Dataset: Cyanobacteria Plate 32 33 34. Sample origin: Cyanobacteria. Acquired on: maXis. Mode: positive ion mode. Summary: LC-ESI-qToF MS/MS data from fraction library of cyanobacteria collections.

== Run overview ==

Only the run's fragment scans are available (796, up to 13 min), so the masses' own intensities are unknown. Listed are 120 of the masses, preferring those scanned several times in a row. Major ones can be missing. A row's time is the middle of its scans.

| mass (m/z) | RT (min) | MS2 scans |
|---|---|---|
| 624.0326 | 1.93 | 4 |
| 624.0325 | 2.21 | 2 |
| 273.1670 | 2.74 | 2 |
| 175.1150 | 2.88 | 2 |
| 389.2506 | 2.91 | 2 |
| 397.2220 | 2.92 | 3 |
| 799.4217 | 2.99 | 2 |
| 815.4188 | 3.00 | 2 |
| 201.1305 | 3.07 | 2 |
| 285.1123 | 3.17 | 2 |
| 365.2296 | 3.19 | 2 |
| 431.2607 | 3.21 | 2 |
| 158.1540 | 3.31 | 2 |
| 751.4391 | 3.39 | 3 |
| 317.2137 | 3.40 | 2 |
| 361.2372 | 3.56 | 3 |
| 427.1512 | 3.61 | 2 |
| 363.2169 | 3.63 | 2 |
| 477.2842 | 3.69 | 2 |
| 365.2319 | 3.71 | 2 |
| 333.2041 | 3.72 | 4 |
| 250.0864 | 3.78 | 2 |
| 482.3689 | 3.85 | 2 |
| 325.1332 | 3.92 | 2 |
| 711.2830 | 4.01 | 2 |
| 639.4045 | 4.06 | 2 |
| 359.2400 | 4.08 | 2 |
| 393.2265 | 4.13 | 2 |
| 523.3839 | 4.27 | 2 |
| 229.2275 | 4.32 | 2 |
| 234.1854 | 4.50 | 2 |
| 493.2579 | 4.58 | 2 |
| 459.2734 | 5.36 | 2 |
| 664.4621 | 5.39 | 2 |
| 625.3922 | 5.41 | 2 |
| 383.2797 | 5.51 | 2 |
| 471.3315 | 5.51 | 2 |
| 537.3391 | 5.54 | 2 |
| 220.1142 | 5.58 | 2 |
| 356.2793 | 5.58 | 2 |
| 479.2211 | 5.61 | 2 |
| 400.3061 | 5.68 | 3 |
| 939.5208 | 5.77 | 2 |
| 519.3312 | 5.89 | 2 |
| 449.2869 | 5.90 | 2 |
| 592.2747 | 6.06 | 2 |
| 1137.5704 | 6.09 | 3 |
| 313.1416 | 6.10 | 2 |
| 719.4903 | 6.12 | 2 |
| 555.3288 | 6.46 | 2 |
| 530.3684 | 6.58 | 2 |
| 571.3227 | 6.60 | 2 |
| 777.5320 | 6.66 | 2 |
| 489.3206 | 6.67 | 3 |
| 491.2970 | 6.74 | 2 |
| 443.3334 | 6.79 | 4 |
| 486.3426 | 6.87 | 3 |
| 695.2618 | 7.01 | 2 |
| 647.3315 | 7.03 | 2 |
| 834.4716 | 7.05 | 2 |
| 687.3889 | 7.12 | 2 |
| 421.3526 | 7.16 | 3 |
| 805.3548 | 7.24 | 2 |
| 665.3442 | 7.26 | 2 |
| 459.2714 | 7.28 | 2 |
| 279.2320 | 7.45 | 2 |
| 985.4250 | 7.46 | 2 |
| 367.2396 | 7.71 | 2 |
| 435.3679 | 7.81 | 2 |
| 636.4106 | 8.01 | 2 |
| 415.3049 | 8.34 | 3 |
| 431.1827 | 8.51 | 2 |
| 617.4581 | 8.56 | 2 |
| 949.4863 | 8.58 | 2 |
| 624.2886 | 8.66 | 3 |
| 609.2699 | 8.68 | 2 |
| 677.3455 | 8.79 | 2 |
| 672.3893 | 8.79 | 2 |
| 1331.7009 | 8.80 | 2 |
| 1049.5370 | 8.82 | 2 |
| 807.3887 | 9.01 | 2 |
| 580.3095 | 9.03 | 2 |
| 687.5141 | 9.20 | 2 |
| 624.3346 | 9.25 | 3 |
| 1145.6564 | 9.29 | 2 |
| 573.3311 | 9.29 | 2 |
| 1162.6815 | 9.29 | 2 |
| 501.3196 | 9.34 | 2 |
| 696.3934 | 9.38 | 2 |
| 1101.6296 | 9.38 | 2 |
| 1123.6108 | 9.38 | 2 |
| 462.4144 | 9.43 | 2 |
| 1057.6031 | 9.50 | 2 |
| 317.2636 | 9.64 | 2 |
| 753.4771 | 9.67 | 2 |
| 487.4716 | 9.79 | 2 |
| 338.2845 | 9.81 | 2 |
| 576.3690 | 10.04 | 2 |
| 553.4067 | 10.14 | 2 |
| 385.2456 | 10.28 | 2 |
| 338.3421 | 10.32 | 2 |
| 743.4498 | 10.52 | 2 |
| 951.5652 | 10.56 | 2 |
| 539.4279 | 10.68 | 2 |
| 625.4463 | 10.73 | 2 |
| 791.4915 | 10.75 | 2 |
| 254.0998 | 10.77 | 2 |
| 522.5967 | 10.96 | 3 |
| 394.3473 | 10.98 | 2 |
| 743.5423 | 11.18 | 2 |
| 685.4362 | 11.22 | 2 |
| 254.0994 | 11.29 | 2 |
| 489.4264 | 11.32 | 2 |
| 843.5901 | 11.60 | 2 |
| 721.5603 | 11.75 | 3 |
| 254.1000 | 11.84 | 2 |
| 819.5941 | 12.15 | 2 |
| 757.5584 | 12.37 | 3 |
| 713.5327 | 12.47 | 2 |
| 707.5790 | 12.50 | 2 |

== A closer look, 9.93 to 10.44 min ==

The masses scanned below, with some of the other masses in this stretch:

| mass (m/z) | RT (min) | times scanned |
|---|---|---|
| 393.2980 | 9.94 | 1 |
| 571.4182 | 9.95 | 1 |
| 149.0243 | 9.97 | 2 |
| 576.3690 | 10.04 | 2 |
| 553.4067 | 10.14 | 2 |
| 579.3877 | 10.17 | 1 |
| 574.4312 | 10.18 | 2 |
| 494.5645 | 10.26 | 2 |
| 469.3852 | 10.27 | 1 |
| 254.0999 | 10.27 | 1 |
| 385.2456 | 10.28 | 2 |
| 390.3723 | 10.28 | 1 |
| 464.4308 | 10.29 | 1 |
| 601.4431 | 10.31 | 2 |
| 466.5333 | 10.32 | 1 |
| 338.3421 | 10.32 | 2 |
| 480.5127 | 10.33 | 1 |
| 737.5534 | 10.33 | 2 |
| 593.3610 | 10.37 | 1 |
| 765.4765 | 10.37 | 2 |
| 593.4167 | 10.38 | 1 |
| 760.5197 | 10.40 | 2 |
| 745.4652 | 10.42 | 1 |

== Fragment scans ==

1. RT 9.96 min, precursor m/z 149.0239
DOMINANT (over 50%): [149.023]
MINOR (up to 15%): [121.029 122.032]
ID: Composition C8H5O3+; not identified further.
Assigned peaks:
  121.029 C7H5O2+ (CO lost)
  149.023 C8H5O3+ precursor

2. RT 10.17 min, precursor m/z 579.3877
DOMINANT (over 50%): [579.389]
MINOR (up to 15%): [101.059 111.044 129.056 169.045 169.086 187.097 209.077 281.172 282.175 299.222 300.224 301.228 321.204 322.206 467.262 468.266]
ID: C31H56NaO8+; most likely C31H56O8 as [M+Na]+. No structure assigned.
Assigned peaks:
  101.059 C5H9O2+
  111.044 C6H7O2+
  169.086 C9H13O3+
  187.097 C9H15O4+
  209.077 C9H14NaO4+
  281.172 C14H26NaO4+
  299.222 C17H31O4+
  467.262 C23H40NaO8+
  579.389 C31H56NaO8+ precursor

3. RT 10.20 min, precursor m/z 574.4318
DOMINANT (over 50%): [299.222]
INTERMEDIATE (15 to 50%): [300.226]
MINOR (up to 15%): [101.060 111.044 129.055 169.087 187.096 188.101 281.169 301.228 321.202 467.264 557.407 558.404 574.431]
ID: Elutes with scan 2, and the two masses fit one molecule, C31H56O8, as [M+Na]+ there and [M+NH4]+ here. That would make the ion C31H60NO8+.
Assigned peaks:
  101.060 C5H9O2+
  111.044 C6H7O2+
  129.055 C6H9O3+
  187.096 C9H15O4+
  299.222 C17H31O4+
  557.407 C31H57O8+ (NH3 lost)
  574.431 C31H60NO8+ precursor

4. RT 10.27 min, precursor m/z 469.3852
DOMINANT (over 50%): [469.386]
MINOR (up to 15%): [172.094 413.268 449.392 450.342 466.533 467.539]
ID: Composition C26H54NaO5+; not identified further. This ion alone may not settle the call.

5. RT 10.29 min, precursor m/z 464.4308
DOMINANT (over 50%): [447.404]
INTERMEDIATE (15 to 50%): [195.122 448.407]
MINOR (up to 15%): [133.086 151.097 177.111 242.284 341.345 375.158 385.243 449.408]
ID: Tentatively 2-[2-[2-(2-octadecoxyethoxy)ethoxy]ethoxy]ethanol, CCCCCCCCCCCCCCCCCCOCCOCCOCCOCCO or a related isomer (C26H54O5, [M+NH4]+). Likely class: Organooxygen compounds.
Assigned peaks:
  151.097 C6H15O4+
  195.122 C8H19O5+
  447.404 C26H55O5+ (NH3 lost)

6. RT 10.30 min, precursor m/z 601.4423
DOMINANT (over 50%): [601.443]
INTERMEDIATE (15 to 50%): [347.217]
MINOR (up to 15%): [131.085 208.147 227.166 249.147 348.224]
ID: Ion formula probably C35H62NaO6+. This ion alone may not settle the call.

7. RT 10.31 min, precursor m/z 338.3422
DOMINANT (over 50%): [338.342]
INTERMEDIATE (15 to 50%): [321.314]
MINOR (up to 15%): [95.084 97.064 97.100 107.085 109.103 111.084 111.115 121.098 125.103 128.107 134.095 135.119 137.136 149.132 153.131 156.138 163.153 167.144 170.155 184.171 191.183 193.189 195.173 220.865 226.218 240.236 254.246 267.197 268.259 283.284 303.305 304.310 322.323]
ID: Likely the lipid FA 22:1 amide (C22H43NO, [M+H]+).
Assigned peaks:
  97.064 C6H9O+
  97.100 C7H13+
  107.085 C8H11+
  128.107 C7H14NO+
  149.132 C11H17+
  156.138 C9H18NO+
  167.144 C11H19O+
  184.171 C11H22NO+
  226.218 C14H28NO+
  303.305 C22H39+ (H2O + NH3 lost)
  321.314 C22H41O+ (NH3 lost)
  338.342 C22H44NO+ precursor

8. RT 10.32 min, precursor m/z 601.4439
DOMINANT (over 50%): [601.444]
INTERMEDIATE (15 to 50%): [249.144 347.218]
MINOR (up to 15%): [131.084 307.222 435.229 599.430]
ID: C35H62NaO6+; most likely C35H62O6 as [M+Na]+. No structure assigned. This ion alone may not settle the call.
Assigned peaks:
  131.084 C10H11+
  249.144 C13H22NaO3+
  307.222 C17H32NaO3+
  347.218 C19H32NaO4+
  601.444 C35H62NaO6+ precursor

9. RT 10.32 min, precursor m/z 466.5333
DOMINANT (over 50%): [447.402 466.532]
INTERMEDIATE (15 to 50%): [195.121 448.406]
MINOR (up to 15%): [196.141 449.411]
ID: Ion formula probably C32H68N+. This scan alone may not settle the call.

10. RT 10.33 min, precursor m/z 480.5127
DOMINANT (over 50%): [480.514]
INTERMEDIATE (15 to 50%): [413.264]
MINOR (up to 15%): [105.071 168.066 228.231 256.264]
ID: Ion formula probably C32H66NO+. This scan alone may not settle the call.

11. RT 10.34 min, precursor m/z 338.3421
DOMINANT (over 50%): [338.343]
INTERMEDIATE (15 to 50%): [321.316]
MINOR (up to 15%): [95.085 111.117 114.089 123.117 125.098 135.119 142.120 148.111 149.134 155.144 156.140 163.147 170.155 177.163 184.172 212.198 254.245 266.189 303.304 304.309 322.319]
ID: Tentatively the lipid FA 22:1 amide (C22H43NO, [M+H]+).

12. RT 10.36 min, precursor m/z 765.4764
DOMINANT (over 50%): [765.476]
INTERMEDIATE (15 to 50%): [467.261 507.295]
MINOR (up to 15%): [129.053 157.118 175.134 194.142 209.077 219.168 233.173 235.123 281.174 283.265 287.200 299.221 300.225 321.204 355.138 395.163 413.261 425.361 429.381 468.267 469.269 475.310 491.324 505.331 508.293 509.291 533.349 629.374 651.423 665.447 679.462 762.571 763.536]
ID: C40H70NaO12+; most likely C40H70O12 as [M+Na]+. No structure assigned.
Assigned peaks:
  129.053 C6H9O3+
  209.077 C9H14NaO4+
  233.173 C12H25O4+
  299.221 C17H31O4+
  491.324 C25H47O9+
  505.331 C24H50NaO9+
  509.291 C22H46NaO11+
  533.349 C31H49O7+
  765.476 C40H70NaO12+ precursor

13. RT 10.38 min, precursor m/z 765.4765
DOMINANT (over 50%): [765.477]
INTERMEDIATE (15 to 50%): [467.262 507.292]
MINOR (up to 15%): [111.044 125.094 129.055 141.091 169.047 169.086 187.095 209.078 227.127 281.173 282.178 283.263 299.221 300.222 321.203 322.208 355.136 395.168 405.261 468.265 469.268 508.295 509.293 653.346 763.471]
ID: C40H70NaO12+; most likely C40H70O12 as [M+Na]+. No structure assigned.
Assigned peaks:
  111.044 C6H7O2+
  169.047 C6H10NaO4+
  187.095 C9H15O4+
  209.078 C9H14NaO4+
  227.127 C12H19O4+
  299.221 C17H31O4+
  321.203 C17H30NaO4+
  355.136 C15H24NaO8+

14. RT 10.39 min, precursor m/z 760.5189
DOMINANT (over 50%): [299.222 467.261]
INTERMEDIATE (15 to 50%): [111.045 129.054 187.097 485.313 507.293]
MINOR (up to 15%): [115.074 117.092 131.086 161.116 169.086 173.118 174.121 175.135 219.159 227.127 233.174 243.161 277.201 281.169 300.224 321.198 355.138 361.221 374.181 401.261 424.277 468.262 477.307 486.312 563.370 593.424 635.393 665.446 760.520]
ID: Appears at about the same time as scan 12, and the two masses fit one molecule, C40H70O12, as [M+Na]+ there and [M+NH4]+ here. That would make the ion C40H74NO12+.
Assigned peaks:
  111.045 C6H7O2+
  117.092 C6H13O2+
  129.054 C6H9O3+
  131.086 C10H11+
  161.116 C8H17O3+
  169.086 C9H13O3+
  175.135 C12H17N+•
  187.097 C9H15O4+
  219.159 C11H23O4+
  227.127 C12H19O4+
  233.174 C12H25O4+
  277.201 C14H29O5+
  299.222 C17H31O4+
  355.138 C17H23O8+
  361.221 C18H33O7+
  374.181 C17H28NO8+
  477.307 C24H45O9+
  485.313 C26H45O8+
  593.424 C31H61O10+
  665.446 C34H65O12+ (C6H9N lost)
  760.520 C40H74NO12+ precursor

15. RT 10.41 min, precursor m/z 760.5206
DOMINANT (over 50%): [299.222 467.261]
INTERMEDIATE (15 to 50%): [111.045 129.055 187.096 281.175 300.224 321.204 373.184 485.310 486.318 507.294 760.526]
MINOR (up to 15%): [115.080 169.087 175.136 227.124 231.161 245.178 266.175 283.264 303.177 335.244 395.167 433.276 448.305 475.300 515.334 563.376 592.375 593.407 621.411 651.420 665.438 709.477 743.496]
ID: Comes out with scan 12, and together they fit one molecule, C40H70O12, as [M+Na]+ there and [M+NH4]+ here. The ion is then C40H74NO12+.
Assigned peaks:
  111.045 C6H7O2+
  129.055 C6H9O3+
  187.096 C9H15O4+
  266.175 C15H24NO3+
  281.175 C16H25O4+
  283.264 C18H35O2+
  299.222 C17H31O4+
  321.204 C19H29O4+
  335.244 C17H35O6+
  373.184 C18H29O8+
  485.310 C26H45O8+
  486.318 C26H46O8+•
  563.376 C29H55O10+
  709.477 C39H67NO10+•
  743.496 C40H71O12+ (NH3 lost)
  760.526 C40H74NO12+ precursor

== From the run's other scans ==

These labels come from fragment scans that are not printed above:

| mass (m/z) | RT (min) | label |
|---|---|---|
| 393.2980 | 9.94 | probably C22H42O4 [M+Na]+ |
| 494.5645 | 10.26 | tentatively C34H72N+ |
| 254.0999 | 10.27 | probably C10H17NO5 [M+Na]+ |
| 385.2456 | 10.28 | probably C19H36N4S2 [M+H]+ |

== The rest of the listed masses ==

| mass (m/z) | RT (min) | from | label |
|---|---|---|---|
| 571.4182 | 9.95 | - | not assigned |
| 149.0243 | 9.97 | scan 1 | C8H5O3+ |
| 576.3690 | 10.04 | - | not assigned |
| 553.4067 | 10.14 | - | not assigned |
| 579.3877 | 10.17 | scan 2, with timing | probably [M+Na]+ of the molecule that gives 574.4312 (C31H56O8) |
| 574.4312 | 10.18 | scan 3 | probably C31H56O8 [M+NH4]+ |
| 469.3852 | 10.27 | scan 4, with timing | probably [M+Na]+ of the molecule that gives 464.4308 (C26H54O5), usually a lab contaminant |
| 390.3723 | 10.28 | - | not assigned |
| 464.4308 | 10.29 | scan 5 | tentatively 2-[2-[2-(2-octadecoxyethoxy)ethoxy]ethoxy]ethanol or an isomer, C26H54O5 [M+NH4]+, usually a lab contaminant |
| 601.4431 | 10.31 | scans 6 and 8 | probably C35H62O6 [M+Na]+ |
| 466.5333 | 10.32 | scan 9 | tentatively C32H68N+ |
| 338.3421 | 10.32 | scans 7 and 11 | likely FA 22:1 amide, C22H43NO [M+H]+, usually a lab contaminant |
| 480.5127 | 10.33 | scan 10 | tentatively C32H66NO+ |
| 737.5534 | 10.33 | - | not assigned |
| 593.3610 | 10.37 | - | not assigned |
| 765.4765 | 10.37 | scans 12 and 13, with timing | probably [M+Na]+ of the molecule that gives 760.5197 (C40H70O12) |
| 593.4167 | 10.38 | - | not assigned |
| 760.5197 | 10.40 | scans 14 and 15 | probably C40H70O12 [M+NH4]+ |
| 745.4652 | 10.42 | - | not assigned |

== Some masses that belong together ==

- At 10.18 min, 2 masses probably come from one molecule, C31H56O8: 574.4312 [M+NH4]+ and 579.3877 [M+Na]+.
- At 10.29 min, 2 masses probably come from one molecule, tentatively 2-[2-[2-(2-octadecoxyethoxy)ethoxy]ethoxy]ethanol or an isomer (C26H54O5), usually a lab contaminant: 464.4308 [M+NH4]+ and 469.3852 [M+Na]+.
- At 10.40 min, 2 masses probably come from one molecule, C40H70O12: 760.5197 [M+NH4]+ and 765.4765 [M+Na]+.